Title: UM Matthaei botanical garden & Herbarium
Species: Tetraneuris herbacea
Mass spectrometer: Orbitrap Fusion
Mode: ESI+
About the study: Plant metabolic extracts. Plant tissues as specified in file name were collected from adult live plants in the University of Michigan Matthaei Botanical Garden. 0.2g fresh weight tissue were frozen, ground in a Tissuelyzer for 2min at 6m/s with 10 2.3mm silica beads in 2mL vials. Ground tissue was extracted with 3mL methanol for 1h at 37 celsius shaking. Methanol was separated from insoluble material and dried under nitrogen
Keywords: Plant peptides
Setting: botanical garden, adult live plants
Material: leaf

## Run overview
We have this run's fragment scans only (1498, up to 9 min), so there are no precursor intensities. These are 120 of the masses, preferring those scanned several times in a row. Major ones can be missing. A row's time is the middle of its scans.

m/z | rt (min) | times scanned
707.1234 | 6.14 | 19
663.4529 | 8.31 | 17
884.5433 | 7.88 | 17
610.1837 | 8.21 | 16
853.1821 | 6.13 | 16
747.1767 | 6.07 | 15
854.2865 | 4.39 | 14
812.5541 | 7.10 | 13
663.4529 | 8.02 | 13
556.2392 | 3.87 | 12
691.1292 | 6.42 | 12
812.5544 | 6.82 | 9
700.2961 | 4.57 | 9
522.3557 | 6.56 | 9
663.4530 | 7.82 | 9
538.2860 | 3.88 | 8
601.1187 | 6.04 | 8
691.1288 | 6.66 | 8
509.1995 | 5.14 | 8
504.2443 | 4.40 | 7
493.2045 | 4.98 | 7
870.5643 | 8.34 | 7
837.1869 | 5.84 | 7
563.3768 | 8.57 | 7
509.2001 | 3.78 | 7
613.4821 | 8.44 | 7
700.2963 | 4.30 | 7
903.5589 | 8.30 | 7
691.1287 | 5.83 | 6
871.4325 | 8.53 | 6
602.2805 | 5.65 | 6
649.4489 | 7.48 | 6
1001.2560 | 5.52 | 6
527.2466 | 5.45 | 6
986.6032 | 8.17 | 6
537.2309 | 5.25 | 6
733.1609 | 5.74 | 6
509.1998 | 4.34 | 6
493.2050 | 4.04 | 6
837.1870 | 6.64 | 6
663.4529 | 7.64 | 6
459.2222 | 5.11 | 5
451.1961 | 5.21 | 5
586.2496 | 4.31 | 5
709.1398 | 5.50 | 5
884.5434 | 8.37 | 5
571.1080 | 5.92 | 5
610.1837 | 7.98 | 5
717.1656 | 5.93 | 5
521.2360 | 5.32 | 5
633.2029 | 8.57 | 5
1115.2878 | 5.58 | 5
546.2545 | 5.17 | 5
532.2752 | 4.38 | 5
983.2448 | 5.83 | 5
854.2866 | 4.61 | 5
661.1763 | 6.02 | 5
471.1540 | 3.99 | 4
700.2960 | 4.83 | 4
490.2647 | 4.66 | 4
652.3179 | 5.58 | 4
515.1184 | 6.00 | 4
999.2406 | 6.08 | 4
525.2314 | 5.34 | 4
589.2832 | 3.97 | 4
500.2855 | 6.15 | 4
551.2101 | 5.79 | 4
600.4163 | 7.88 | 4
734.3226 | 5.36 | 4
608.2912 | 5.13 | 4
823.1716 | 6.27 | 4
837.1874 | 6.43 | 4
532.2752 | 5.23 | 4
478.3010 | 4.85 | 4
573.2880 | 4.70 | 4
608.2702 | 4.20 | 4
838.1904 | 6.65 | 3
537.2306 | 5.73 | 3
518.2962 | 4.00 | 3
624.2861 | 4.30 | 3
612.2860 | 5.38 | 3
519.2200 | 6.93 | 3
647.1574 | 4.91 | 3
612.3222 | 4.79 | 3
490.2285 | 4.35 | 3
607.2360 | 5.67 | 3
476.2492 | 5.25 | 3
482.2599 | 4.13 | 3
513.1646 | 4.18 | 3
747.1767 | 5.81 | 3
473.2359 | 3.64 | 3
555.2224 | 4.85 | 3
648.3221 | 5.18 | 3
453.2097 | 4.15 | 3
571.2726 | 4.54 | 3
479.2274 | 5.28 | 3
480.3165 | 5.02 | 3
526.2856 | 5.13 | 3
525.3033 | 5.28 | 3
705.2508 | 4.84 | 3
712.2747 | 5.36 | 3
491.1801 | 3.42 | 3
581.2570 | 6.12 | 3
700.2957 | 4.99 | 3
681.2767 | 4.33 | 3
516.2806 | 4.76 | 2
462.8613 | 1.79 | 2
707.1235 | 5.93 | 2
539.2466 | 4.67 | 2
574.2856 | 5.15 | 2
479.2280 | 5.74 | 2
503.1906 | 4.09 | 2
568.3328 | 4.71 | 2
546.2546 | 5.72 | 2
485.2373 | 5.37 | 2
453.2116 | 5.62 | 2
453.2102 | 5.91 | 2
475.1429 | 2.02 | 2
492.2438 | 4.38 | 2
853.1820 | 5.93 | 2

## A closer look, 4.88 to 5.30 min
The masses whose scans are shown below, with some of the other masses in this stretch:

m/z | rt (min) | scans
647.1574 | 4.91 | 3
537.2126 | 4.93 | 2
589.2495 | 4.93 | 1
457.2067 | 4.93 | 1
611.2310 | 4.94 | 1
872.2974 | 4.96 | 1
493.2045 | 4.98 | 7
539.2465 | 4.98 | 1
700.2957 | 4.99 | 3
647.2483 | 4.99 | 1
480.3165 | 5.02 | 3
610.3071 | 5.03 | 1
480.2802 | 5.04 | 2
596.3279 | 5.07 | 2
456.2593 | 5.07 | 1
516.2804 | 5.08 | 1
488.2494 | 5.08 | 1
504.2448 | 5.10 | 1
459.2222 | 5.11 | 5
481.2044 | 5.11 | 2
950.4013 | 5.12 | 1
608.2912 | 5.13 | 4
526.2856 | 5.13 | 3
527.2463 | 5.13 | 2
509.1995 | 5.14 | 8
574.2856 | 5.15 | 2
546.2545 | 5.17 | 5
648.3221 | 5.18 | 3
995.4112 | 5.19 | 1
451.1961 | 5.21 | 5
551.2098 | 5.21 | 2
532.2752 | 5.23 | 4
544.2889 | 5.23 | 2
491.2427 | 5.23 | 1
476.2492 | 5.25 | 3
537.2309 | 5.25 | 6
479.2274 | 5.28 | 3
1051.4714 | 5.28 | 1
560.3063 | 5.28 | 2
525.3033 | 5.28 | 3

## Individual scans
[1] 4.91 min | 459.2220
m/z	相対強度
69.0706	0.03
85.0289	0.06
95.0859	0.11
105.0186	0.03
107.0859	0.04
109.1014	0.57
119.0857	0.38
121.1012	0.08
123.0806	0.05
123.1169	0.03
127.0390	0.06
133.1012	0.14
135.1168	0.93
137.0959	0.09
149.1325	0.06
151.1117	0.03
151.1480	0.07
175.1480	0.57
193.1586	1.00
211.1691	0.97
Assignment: [M+H]+ of C22H34O10; a weak lead is CC1=CC(=O)CC(C)(C)C1CCC(C)OC1OC(COC(=O)CC(=O)O)C(O)C(O)C1O or something close to it. Confidence 0.70. Likely class: Fatty Acyls.
Peak assignments:
- 85.0289 C4H5O2+
- 95.0859 C7H11+
- 109.1014 C8H13+
- 119.0857 C9H11+
- 121.1012 C9H13+
- 123.0806 C8H11O+
- 127.0390 C6H7O3+
- 133.1012 C10H13+
- 135.1168 C10H15+
- 137.0959 C9H13O+
- 149.1325 C11H17+
- 151.1480 C11H19+
- 175.1480 C13H19+
- 193.1586 C13H21O+
- 211.1691 C13H23O2+

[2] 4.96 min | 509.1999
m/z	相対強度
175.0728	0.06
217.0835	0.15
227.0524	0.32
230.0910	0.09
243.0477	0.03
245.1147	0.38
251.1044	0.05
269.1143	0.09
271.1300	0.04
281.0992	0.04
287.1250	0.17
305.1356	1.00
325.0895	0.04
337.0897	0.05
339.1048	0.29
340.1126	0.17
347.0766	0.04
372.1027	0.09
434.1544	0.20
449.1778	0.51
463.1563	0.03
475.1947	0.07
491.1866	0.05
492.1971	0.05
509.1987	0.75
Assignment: Ion C23H34NaO11+, likely [M+Na]+ of C23H34O11; structure open. Confidence 0.99.
Peak assignments:
- 175.0728 C9H12NaO2+
- 217.0835 C11H14NaO3+
- 227.0524 C8H12NaO6+
- 245.1147 C13H18NaO3+
- 251.1044 C15H16NaO2+
- 269.1143 C15H18NaO3+
- 271.1300 C15H20NaO3+
- 281.0992 C12H18NaO6+
- 287.1250 C15H20NaO4+
- 305.1356 C15H22NaO5+
- 325.0895 C13H18NaO8+
- 337.0897 C14H18NaO8+
- 339.1048 C14H20NaO8+
- 340.1126 C14H21NaO8+•
- 434.1544 C20H27NaO9+•
- 449.1778 C21H30NaO9+ (loss of C2H4O2)
- 509.1987 C23H34NaO11+ (precursor)

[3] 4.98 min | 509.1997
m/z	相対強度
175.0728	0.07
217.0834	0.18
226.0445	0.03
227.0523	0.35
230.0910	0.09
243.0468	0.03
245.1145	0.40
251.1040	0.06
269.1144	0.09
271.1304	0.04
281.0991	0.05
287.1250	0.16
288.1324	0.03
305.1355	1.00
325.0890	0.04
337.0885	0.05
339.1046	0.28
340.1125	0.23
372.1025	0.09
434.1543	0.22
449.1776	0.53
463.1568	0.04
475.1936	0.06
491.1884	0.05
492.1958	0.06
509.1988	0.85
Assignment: Ion C23H34NaO11+, likely [M+Na]+ of C23H34O11; structure open. Confidence 0.99.
Peak assignments:
- 175.0728 C9H12NaO2+
- 217.0834 C11H14NaO3+
- 227.0523 C8H12NaO6+
- 245.1145 C13H18NaO3+
- 251.1040 C15H16NaO2+
- 269.1144 C15H18NaO3+
- 281.0991 C12H18NaO6+
- 287.1250 C15H20NaO4+
- 305.1355 C15H22NaO5+
- 337.0885 C14H18NaO8+
- 339.1046 C14H20NaO8+
- 340.1125 C14H21NaO8+•
- 434.1543 C20H27NaO9+•
- 449.1776 C21H30NaO9+ (loss of C2H4O2)
- 463.1568 C21H28NaO10+ (loss of C2H6O)
- 491.1884 C23H32NaO10+ (loss of H2O)
- 509.1988 C23H34NaO11+ (precursor)

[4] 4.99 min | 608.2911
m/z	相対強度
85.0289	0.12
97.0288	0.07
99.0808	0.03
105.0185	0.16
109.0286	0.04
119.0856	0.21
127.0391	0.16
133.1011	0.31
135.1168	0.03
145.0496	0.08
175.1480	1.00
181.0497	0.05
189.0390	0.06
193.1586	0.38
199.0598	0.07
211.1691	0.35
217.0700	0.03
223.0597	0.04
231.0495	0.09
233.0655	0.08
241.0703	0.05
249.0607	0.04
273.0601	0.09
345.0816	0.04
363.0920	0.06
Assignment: Ion C27H46NO14+, likely [M+NH4]+ of C27H42O14; structure open. Confidence 0.99.
Peak assignments:
- 85.0289 C4H5O2+
- 97.0288 C5H5O2+
- 105.0185 C3H5O4+
- 119.0856 C9H11+
- 127.0391 C6H7O3+
- 133.1011 C10H13+
- 145.0496 C6H9O4+
- 175.1480 C13H19+
- 181.0497 C9H9O4+
- 189.0390 C7H9O6+
- 193.1586 C13H21O+
- 199.0598 C9H11O5+
- 211.1691 C13H23O2+
- 231.0495 C9H11O7+
- 233.0655 C9H13O7+
- 241.0703 C11H13O6+
- 273.0601 C11H13O8+
- 345.0816 C14H17O10+
- 363.0920 C14H19O11+

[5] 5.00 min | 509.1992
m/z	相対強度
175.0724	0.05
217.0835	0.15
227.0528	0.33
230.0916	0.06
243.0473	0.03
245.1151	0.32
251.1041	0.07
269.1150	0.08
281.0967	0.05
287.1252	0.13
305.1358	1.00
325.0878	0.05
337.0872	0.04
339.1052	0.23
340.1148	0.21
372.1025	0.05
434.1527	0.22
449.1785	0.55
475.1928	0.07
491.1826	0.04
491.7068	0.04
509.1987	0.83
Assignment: Ion C23H34NaO11+, likely [M+Na]+ of C23H34O11; structure open. Confidence 0.99.
Peak assignments:
- 175.0724 C9H12NaO2+
- 217.0835 C11H14NaO3+
- 227.0528 C8H12NaO6+
- 245.1151 C13H18NaO3+
- 251.1041 C15H16NaO2+
- 269.1150 C15H18NaO3+
- 287.1252 C15H20NaO4+
- 305.1358 C15H22NaO5+
- 339.1052 C14H20NaO8+
- 449.1785 C21H30NaO9+ (loss of C2H4O2)
- 509.1987 C23H34NaO11+ (precursor)

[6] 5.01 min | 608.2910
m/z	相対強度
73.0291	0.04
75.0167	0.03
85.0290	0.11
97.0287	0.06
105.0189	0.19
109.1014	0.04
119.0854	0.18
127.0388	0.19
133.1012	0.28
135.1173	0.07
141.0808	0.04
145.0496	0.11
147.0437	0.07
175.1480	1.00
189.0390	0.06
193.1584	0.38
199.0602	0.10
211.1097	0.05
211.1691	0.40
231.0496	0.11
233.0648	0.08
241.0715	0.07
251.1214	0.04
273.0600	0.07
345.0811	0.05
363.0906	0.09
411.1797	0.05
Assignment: Ion C27H46NO14+, likely [M+NH4]+ of C27H42O14; structure open. Confidence 0.98.
Peak assignments:
- 73.0291 C3H5O2+
- 85.0290 C4H5O2+
- 97.0287 C5H5O2+
- 105.0189 C3H5O4+
- 109.1014 C8H13+
- 119.0854 C9H11+
- 127.0388 C6H7O3+
- 133.1012 C10H13+
- 135.1173 C10H15+
- 145.0496 C6H9O4+
- 147.0437 C9H7O2+
- 175.1480 C13H19+
- 189.0390 C7H9O6+
- 193.1584 C13H21O+
- 199.0602 C9H11O5+
- 211.1691 C13H23O2+
- 231.0496 C9H11O7+
- 233.0648 C9H13O7+
- 241.0715 C11H13O6+
- 273.0600 C11H13O8+
- 345.0811 C14H17O10+

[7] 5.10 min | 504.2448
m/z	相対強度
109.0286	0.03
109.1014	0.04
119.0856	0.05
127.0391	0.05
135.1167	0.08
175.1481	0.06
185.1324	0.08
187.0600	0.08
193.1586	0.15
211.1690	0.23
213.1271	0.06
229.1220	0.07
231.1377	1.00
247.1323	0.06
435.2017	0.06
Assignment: Elutes with scan 2, and together they fit one molecule, C23H34O11, as [M+Na]+ there and [M+NH4]+ here. The ion is then C23H38NO11+.
Peak assignments:
- 109.1014 C8H13+
- 119.0856 C9H11+
- 127.0391 C6H7O3+
- 135.1167 C10H15+
- 175.1481 C13H19+
- 185.1324 C14H17+
- 187.0600 C8H11O5+
- 193.1586 C13H21O+
- 211.1690 C13H23O2+
- 213.1271 C15H17O+
- 229.1220 C15H17O2+
- 231.1377 C15H19O2+
- 247.1323 C15H19O3+

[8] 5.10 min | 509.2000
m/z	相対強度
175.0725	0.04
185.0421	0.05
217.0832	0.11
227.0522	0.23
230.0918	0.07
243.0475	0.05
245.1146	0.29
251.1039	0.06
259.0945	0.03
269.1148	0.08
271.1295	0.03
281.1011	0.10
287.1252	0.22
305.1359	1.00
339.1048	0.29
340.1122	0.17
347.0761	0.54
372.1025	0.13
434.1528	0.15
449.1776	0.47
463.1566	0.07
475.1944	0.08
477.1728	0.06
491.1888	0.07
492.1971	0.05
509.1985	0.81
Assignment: Ion C23H34NaO11+, likely [M+Na]+ of C23H34O11; structure open. Confidence 0.99.
Peak assignments:
- 175.0725 C9H12NaO2+
- 185.0421 C6H10NaO5+
- 217.0832 C11H14NaO3+
- 227.0522 C8H12NaO6+
- 243.0475 C8H12NaO7+
- 245.1146 C13H18NaO3+
- 251.1039 C15H16NaO2+
- 269.1148 C15H18NaO3+
- 287.1252 C15H20NaO4+
- 305.1359 C15H22NaO5+
- 339.1048 C14H20NaO8+
- 340.1122 C14H21NaO8+•
- 372.1025 C14H21NaO10+•
- 449.1776 C21H30NaO9+ (loss of C2H4O2)
- 463.1566 C21H28NaO10+ (loss of C2H6O)
- 477.1728 C22H30NaO10+ (loss of CH4O)
- 491.1888 C23H32NaO10+ (loss of H2O)
- 509.1985 C23H34NaO11+ (precursor)

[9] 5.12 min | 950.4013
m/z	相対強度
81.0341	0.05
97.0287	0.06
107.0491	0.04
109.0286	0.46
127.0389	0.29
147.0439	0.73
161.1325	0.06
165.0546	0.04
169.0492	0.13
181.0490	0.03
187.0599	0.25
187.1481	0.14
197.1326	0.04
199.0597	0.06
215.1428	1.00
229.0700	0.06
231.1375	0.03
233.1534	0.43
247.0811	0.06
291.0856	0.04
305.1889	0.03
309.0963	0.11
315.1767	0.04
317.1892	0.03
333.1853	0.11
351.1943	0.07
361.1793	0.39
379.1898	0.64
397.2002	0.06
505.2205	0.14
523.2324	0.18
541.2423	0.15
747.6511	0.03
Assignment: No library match. Formula: undetermined. Fragments with one fitting formula: 161.1325 C12H17+, 109.0286 C6H5O2+, 97.0287 C5H5O2+, 81.0341 C5H5O+.

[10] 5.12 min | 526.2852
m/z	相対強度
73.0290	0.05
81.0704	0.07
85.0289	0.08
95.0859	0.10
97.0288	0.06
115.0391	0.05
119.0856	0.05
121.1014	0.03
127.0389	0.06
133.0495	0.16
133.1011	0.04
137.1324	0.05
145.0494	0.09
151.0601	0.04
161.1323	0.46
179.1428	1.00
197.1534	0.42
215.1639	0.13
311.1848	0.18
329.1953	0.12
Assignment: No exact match. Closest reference: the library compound, CC(C=CC1(O)C(C)CC(=O)CC1(C)C)OC1OC(COC2OCC(O)C(O)C2O)C(O)C(O)C1O ([M+NH4]+ 538.2858), shifted by -12.0000 (-C). Formula C23H40O12, [M+NH4]+. Treat the relationship as a lead only.
Peak assignments:
- 73.0290 C3H5O2+
- 81.0704 C6H9+
- 85.0289 C4H5O2+
- 95.0859 C7H11+
- 97.0288 C5H5O2+
- 115.0391 C5H7O3+
- 121.1014 C9H13+
- 133.0495 C5H9O4+
- 133.1011 C10H13+
- 137.1324 C10H17+
- 161.1323 C12H17+
- 179.1428 C12H19O+
- 197.1534 C12H21O2+
- 329.1953 C17H29O6+

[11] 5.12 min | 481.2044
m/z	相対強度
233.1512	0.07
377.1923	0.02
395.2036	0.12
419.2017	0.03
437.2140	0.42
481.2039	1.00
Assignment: This mass peaks at the same time as that of scan 1, and the two masses fit one molecule, C22H34O10, as [M+H]+ there and [M+Na]+ here. That would make the ion C22H34NaO10+.
Chance of each structure for C22H34O10 [M+Na]+:
- 0.35 CC1=CC(=O)CC(C)(C)C1CCC(C)OC1OC(COC(=O)CC(=O)O)C(O)C(O)C1O
- 0.65 other
Peak assignments:
- 233.1512 C13H22NaO2+
- 377.1923 C19H30NaO6+
- 395.2036 C19H32NaO7+ (loss of C3H2O3)
- 437.2140 C21H34NaO8+ (loss of CO2)
- 481.2039 C22H34NaO10+ (precursor)

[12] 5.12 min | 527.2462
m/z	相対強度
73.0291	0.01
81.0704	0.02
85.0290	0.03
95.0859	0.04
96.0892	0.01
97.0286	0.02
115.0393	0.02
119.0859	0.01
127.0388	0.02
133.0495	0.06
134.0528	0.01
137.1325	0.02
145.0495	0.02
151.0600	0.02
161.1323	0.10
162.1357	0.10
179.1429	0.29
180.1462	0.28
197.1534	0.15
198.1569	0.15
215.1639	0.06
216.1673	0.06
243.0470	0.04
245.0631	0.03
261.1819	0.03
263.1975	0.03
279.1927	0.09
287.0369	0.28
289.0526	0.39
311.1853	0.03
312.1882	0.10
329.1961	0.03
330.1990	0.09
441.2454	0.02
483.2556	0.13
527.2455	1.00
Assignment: Ion C24H40NaO11+, likely [M+Na]+ of C24H40O11; structure open. Confidence 0.85.
Peak assignments:
- 81.0704 C6H9+
- 85.0290 C4H5O2+
- 95.0859 C7H11+
- 97.0286 C5H5O2+
- 115.0393 C5H7O3+
- 127.0388 C6H7O3+
- 133.0495 C5H9O4+
- 145.0495 C6H9O4+
- 151.0600 C5H11O5+
- 161.1323 C12H17+
- 179.1429 C12H19O+
- 197.1534 C12H21O2+
- 215.1639 C12H23O3+
- 243.0470 C8H12NaO7+
- 245.0631 C8H14NaO7+
- 261.1819 C15H26NaO2+
- 263.1975 C15H28NaO2+
- 279.1927 C15H28NaO3+
- 287.0369 C9H12NaO9+
- 289.0526 C9H14NaO9+
- 311.1853 C17H27O5+
- 329.1961 C17H29O6+
- 441.2454 C21H38NaO8+ (loss of C3H2O3)
- 483.2556 C23H40NaO9+ (loss of CO2)
- 527.2455 C24H40NaO11+ (precursor)

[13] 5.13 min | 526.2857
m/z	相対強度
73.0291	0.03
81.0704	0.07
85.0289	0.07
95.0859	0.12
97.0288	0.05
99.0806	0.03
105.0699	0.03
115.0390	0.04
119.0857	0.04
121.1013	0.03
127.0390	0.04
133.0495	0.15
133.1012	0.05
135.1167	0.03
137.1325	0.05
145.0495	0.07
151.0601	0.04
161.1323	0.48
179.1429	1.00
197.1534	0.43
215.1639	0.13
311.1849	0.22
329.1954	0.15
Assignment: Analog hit: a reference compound | CC(C=CC1(O)C(C)CC(=O)CC1(C)C)OC1OC(COC2OCC(O)C(O)C2O)C(O)C(O)C1O | [M+NH4]+ | delta -12.0000 | -C. That gives C23H40O12 ([M+NH4]+). Treat the relationship as a lead only.
Peak assignments:
- 73.0291 C3H5O2+
- 81.0704 C6H9+
- 85.0289 C4H5O2+
- 95.0859 C7H11+
- 97.0288 C5H5O2+
- 99.0806 C6H11O+
- 115.0390 C5H7O3+
- 121.1013 C9H13+
- 133.0495 C5H9O4+
- 133.1012 C10H13+
- 135.1167 C10H15+
- 137.1325 C10H17+
- 161.1323 C12H17+
- 179.1429 C12H19O+
- 197.1534 C12H21O2+
- 329.1954 C17H29O6+

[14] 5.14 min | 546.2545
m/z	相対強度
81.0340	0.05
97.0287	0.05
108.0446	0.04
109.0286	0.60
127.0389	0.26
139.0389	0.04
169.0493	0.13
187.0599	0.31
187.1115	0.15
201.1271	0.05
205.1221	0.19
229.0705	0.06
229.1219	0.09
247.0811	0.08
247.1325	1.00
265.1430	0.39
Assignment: Ion C25H40NO12+, likely [M+NH4]+ of C25H36O12; structure open. Confidence 0.99.
Peak assignments:
- 81.0340 C5H5O+
- 97.0287 C5H5O2+
- 109.0286 C6H5O2+
- 127.0389 C6H7O3+
- 139.0389 C7H7O3+
- 169.0493 C8H9O4+
- 187.0599 C8H11O5+
- 187.1115 C13H15O+
- 201.1271 C14H17O+
- 205.1221 C13H17O2+
- 229.0705 C10H13O6+
- 229.1219 C15H17O2+
- 247.0811 C10H15O7+
- 247.1325 C15H19O3+
- 265.1430 C15H21O4+

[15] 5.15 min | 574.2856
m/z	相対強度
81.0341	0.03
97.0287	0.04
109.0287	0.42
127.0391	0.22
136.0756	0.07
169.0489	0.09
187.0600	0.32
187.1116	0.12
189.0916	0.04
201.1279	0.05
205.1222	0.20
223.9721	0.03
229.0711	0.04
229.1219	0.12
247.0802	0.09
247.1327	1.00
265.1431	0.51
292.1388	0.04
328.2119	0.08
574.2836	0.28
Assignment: Ion C27H44NO12+, likely [M+NH4]+ of C27H40O12; structure open. Confidence 0.93.
Peak assignments:
- 97.0287 C5H5O2+
- 109.0287 C6H5O2+
- 127.0391 C6H7O3+
- 169.0489 C8H9O4+
- 187.0600 C8H11O5+
- 187.1116 C13H15O+
- 201.1279 C14H17O+
- 205.1222 C13H17O2+
- 229.1219 C15H17O2+
- 247.0802 C10H15O7+
- 247.1327 C15H19O3+
- 265.1431 C15H21O4+
- 292.1388 C12H22NO7+
- 328.2119 C17H30NO5+
- 574.2836 C27H44NO12+ (precursor)

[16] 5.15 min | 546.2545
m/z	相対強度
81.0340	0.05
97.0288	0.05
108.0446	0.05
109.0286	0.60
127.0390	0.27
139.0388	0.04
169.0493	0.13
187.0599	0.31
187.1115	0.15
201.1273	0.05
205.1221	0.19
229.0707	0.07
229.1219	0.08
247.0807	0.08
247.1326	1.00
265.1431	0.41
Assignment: Ion C25H40NO12+, likely [M+NH4]+ of C25H36O12; structure open. Confidence 0.99.
Peak assignments:
- 81.0340 C5H5O+
- 97.0288 C5H5O2+
- 109.0286 C6H5O2+
- 127.0390 C6H7O3+
- 169.0493 C8H9O4+
- 187.0599 C8H11O5+
- 187.1115 C13H15O+
- 201.1273 C14H17O+
- 205.1221 C13H17O2+
- 229.0707 C10H13O6+
- 229.1219 C15H17O2+
- 247.0807 C10H15O7+
- 247.1326 C15H19O3+
- 265.1431 C15H21O4+

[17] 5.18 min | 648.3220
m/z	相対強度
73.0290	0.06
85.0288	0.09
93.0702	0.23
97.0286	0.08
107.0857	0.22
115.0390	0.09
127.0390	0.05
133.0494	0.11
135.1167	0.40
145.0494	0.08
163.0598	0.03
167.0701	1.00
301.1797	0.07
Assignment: Tentative composition C30H50NO14+. Confidence 0.51.
Peak assignments:
- 73.0290 C3H5O2+
- 85.0288 C4H5O2+
- 93.0702 C7H9+
- 97.0286 C5H5O2+
- 107.0857 C8H11+
- 115.0390 C5H7O3+
- 127.0390 C6H7O3+
- 133.0494 C5H9O4+
- 135.1167 C10H15+
- 145.0494 C6H9O4+
- 167.0701 C9H11O3+
- 301.1797 C19H25O3+

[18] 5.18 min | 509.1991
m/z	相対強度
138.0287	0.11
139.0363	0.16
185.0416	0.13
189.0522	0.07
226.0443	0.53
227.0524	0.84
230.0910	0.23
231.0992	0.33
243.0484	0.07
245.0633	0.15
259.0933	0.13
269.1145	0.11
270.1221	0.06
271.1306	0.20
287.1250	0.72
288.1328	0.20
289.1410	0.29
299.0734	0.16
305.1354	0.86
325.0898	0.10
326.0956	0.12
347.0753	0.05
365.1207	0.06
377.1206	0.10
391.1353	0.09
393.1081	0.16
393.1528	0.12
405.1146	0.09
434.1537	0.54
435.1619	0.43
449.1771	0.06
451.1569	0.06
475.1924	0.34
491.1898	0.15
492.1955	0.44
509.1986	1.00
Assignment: Ion C23H34NaO11+, likely [M+Na]+ of C23H34O11; structure open. Confidence 1.00.
Peak assignments:
- 139.0363 C5H8NaO3+
- 185.0416 C6H10NaO5+
- 189.0522 C9H10NaO3+
- 227.0524 C8H12NaO6+
- 230.0910 C12H15NaO3+•
- 231.0992 C12H16NaO3+
- 243.0484 C8H12NaO7+
- 245.0633 C8H14NaO7+
- 259.0933 C13H16NaO4+
- 269.1145 C15H18NaO3+
- 271.1306 C15H20NaO3+
- 287.1250 C15H20NaO4+
- 288.1328 C15H21NaO4+•
- 289.1410 C15H22NaO4+
- 299.0734 C11H16NaO8+
- 305.1354 C15H22NaO5+
- 325.0898 C13H18NaO8+
- 347.0753 C15H16NaO8+
- 365.1207 C16H22NaO8+
- 377.1206 C17H22NaO8+
- 391.1353 C18H24NaO8+
- 405.1146 C18H22NaO9+
- 434.1537 C20H27NaO9+•
- 435.1619 C20H28NaO9+ (loss of C3H6O2)
- 449.1771 C21H30NaO9+ (loss of C2H4O2)
- 451.1569 C20H28NaO10+ (loss of C3H6O)
- 491.1898 C23H32NaO10+ (loss of H2O)
- 492.1955 C23H33NaO10+•
- 509.1986 C23H34NaO11+ (precursor)

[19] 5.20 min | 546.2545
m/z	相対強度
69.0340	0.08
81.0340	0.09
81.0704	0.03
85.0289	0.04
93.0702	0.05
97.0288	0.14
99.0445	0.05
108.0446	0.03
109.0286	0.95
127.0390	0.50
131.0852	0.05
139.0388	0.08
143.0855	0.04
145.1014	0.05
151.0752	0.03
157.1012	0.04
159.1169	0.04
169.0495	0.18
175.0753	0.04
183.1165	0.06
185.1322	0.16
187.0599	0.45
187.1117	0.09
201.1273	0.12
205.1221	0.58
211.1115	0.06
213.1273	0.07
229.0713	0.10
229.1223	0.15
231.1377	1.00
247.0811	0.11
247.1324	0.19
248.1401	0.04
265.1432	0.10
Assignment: Ion C25H40NO12+, likely [M+NH4]+ of C25H36O12; structure open. Confidence 1.00.
Peak assignments:
- 69.0340 C4H5O+
- 81.0340 C5H5O+
- 85.0289 C4H5O2+
- 93.0702 C7H9+
- 97.0288 C5H5O2+
- 99.0445 C5H7O2+
- 109.0286 C6H5O2+
- 127.0390 C6H7O3+
- 131.0852 C10H11+
- 139.0388 C7H7O3+
- 145.1014 C11H13+
- 159.1169 C12H15+
- 169.0495 C8H9O4+
- 183.1165 C14H15+
- 185.1322 C14H17+
- 187.0599 C8H11O5+
- 187.1117 C13H15O+
- 201.1273 C14H17O+
- 205.1221 C13H17O2+
- 211.1115 C15H15O+
- 213.1273 C15H17O+
- 229.0713 C10H13O6+
- 229.1223 C15H17O2+
- 231.1377 C15H19O2+
- 247.0811 C10H15O7+
- 247.1324 C15H19O3+
- 265.1432 C15H21O4+

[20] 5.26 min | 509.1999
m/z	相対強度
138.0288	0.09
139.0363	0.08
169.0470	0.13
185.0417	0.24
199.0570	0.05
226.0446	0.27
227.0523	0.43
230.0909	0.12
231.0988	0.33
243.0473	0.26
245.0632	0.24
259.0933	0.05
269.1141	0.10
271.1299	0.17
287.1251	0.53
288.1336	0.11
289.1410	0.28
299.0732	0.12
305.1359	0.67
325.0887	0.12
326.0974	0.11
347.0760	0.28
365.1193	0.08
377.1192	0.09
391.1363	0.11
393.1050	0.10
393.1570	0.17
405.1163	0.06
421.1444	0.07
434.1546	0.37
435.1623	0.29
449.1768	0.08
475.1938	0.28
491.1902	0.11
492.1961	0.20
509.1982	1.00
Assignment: Ion C23H34NaO11+, likely [M+Na]+ of C23H34O11; structure open. Confidence 1.00.
Peak assignments:
- 139.0363 C5H8NaO3+
- 169.0470 C6H10NaO4+
- 185.0417 C6H10NaO5+
- 199.0570 C7H12NaO5+
- 227.0523 C8H12NaO6+
- 230.0909 C12H15NaO3+•
- 231.0988 C12H16NaO3+
- 243.0473 C8H12NaO7+
- 245.0632 C8H14NaO7+
- 259.0933 C13H16NaO4+
- 269.1141 C15H18NaO3+
- 271.1299 C15H20NaO3+
- 287.1251 C15H20NaO4+
- 288.1336 C15H21NaO4+•
- 289.1410 C15H22NaO4+
- 299.0732 C11H16NaO8+
- 305.1359 C15H22NaO5+
- 325.0887 C13H18NaO8+
- 326.0974 C13H19NaO8+•
- 365.1193 C16H22NaO8+
- 377.1192 C17H22NaO8+
- 391.1363 C18H24NaO8+
- 434.1546 C20H27NaO9+•
- 435.1623 C20H28NaO9+ (loss of C3H6O2)
- 449.1768 C21H30NaO9+ (loss of C2H4O2)
- 491.1902 C23H32NaO10+ (loss of H2O)
- 492.1961 C23H33NaO10+•
- 509.1982 C23H34NaO11+ (precursor)

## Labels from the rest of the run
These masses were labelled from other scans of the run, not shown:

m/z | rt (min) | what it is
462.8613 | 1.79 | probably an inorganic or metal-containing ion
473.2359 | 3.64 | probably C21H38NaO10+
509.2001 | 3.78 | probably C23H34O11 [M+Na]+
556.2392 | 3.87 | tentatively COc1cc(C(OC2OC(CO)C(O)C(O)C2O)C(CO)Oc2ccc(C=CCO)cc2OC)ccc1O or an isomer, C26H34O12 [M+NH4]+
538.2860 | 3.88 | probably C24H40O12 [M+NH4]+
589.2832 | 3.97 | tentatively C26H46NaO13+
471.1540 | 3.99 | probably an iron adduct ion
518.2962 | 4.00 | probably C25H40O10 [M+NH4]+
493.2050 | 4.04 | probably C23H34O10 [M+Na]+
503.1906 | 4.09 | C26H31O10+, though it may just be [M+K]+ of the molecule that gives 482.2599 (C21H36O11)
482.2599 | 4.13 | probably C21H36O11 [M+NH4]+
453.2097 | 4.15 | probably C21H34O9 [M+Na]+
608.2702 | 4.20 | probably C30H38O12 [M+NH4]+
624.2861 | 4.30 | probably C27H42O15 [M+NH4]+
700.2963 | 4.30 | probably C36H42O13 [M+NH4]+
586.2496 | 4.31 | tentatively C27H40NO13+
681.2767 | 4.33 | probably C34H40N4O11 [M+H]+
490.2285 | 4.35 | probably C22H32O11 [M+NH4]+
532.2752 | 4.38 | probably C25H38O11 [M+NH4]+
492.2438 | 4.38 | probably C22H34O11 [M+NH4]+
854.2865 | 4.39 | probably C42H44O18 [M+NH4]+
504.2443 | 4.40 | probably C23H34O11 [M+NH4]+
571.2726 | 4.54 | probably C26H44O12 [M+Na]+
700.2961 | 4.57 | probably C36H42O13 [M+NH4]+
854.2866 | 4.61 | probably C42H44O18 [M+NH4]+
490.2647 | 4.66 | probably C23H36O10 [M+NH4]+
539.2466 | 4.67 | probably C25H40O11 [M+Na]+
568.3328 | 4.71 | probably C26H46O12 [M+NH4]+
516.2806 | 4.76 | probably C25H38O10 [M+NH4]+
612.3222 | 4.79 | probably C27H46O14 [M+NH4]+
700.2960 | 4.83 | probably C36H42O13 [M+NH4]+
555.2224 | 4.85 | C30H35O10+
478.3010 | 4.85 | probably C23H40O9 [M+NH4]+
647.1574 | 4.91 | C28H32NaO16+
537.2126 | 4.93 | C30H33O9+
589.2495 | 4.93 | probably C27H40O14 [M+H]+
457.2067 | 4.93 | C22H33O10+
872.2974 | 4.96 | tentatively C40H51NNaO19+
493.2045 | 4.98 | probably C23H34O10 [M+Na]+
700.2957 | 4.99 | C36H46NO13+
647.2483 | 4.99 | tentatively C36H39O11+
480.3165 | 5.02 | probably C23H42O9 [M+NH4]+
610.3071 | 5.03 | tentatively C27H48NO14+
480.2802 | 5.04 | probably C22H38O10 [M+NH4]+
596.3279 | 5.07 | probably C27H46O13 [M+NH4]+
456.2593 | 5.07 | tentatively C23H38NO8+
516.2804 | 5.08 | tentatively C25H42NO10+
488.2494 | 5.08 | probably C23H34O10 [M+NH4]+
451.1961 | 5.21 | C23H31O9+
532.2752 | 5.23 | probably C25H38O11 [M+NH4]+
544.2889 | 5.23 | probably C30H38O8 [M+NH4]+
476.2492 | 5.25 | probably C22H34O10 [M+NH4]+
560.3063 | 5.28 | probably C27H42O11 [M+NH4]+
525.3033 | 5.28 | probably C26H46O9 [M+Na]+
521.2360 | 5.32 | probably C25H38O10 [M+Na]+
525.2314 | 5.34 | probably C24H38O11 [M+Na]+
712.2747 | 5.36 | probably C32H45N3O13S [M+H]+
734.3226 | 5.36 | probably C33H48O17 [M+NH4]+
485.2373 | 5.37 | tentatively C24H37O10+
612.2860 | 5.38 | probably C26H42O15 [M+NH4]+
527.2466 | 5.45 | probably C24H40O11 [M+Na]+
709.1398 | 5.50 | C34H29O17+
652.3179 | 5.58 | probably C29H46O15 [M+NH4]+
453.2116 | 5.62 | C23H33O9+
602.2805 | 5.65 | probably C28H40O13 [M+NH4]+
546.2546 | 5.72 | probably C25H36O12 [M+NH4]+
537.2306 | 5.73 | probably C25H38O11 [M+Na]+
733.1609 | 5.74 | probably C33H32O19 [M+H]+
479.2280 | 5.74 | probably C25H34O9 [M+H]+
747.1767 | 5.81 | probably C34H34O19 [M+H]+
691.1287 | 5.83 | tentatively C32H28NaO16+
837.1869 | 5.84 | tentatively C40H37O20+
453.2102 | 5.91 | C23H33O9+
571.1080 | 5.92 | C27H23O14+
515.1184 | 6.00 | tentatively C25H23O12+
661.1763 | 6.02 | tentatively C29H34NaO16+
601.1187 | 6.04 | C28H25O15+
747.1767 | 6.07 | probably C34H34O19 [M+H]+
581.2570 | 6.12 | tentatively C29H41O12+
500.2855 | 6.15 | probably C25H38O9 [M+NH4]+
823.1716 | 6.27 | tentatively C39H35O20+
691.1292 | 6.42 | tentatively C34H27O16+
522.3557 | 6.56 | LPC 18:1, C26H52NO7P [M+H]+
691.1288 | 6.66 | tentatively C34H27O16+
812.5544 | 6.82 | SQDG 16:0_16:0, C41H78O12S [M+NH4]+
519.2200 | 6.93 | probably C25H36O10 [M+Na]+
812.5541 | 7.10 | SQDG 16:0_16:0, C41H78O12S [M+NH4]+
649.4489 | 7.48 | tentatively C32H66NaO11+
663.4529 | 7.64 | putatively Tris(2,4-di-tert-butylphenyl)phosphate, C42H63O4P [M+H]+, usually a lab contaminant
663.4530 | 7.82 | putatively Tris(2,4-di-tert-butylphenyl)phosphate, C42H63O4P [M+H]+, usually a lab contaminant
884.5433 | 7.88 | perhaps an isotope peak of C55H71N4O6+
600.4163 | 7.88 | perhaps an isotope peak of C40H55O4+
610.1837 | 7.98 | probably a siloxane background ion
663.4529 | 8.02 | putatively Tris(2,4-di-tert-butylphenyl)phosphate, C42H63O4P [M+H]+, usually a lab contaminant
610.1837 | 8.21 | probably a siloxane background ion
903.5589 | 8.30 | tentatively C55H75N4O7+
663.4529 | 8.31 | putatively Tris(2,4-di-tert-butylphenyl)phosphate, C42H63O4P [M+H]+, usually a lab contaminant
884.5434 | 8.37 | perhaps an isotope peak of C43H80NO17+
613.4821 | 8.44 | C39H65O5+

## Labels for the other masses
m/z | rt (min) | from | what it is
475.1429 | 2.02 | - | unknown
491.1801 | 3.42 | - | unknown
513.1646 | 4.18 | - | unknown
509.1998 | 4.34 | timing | probably [M+Na]+ of the molecule that gives 504.2443 (C23H34O11)
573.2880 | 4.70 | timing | probably [M+Na]+ of the molecule that gives 568.3328 (C26H46O12)
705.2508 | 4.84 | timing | probably [M+Na]+ of the molecule that gives 700.2960 (C36H42O13)
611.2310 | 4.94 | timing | probably [M+Na]+ of the molecule that gives 589.2495 (C27H40O14)
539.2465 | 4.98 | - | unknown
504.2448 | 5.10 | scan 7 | probably C23H34O11 [M+NH4]+
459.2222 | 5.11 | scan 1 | tentatively CC1=CC(=O)CC(C)(C)C1CCC(C)OC1OC(COC(=O)CC(=O)O)C(O)C(O)C1O or an isomer, C22H34O10 [M+H]+
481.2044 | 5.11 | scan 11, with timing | probably [M+Na]+ of the molecule that gives 459.2222 (C22H34O10)
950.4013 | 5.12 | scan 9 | unknown
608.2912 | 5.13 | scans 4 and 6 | probably C27H42O14 [M+NH4]+
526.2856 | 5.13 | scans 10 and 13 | probably C23H40O12 [M+NH4]+
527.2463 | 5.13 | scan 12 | probably C24H40O11 [M+Na]+
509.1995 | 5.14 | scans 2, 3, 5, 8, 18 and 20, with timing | probably [M+Na]+ of the molecule that gives 504.2448 (C23H34O11)
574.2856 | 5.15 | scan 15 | probably C27H40O12 [M+NH4]+
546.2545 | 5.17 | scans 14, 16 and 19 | probably C25H36O12 [M+NH4]+
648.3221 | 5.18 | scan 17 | tentatively C30H50NO14+
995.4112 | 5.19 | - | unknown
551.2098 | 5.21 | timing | probably [M+Na]+ of the molecule that gives 546.2545 (C25H36O12)
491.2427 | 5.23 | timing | probably [M+H-2H2O]+ of the molecule that gives 544.2889 (C30H38O8)
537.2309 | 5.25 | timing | probably [M+Na]+ of the molecule that gives 532.2752 (C25H38O11)
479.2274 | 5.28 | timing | probably [M+H-2H2O]+ of the molecule that gives 532.2752 (C25H38O11)
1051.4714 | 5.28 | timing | probably [2M+Na]+ of the molecule that gives 532.2752 (C25H38O11)
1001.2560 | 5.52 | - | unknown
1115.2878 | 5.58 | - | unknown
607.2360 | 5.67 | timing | probably [M+Na]+ of the molecule that gives 602.2805 (C28H40O13)
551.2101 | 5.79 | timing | probably [M+Na]+ of the molecule that gives 546.2546 (C25H36O12)
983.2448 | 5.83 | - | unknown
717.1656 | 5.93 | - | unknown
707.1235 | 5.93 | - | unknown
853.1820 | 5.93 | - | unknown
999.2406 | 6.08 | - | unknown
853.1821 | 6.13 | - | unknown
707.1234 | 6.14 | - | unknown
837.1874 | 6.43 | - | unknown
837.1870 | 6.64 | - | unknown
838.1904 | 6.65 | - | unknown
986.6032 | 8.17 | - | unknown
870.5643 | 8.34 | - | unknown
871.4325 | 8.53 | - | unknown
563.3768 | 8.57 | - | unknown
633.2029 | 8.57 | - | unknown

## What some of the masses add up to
- At 4.40 min, 2 masses probably come from one molecule, C23H34O11: 504.2443 [M+NH4]+ and 509.1998 [M+Na]+.
- At 4.71 min, 2 masses probably come from one molecule, C26H46O12: 568.3328 [M+NH4]+ and 573.2880 [M+Na]+.
- At 4.83 min, 2 masses probably come from one molecule, C36H42O13: 700.2960 [M+NH4]+ and 705.2508 [M+Na]+.
- At 4.93 min, 2 masses probably come from one molecule, C27H40O14: 589.2495 [M+H]+ and 611.2310 [M+Na]+.
- At 5.10 min, 2 masses probably come from one molecule, C23H34O11: 504.2448 [M+NH4]+ and 509.1995 [M+Na]+.
- At 5.11 min, 2 masses probably come from one molecule, tentatively CC1=CC(=O)CC(C)(C)C1CCC(C)OC1OC(COC(=O)CC(=O)O)C(O)C(O)C1O or an isomer (C22H34O10): 459.2222 [M+H]+ and 481.2044 [M+Na]+.
- At 5.17 min, 2 masses probably come from one molecule, C25H36O12: 546.2545 [M+NH4]+ and 551.2098 [M+Na]+.
- At 5.23 min, 4 masses probably come from one molecule, C25H38O11: 532.2752 [M+NH4]+, 537.2309 [M+Na]+, 479.2274 [M+H-2H2O]+ and 1051.4714 [2M+Na]+.
- At 5.23 min, 2 masses probably come from one molecule, C30H38O8: 544.2889 [M+NH4]+ and 491.2427 [M+H-2H2O]+.
- At 5.65 min, 2 masses probably come from one molecule, C28H40O13: 602.2805 [M+NH4]+ and 607.2360 [M+Na]+.
- At 5.72 min, 2 masses probably come from one molecule, C25H36O12: 546.2546 [M+NH4]+ and 551.2101 [M+Na]+.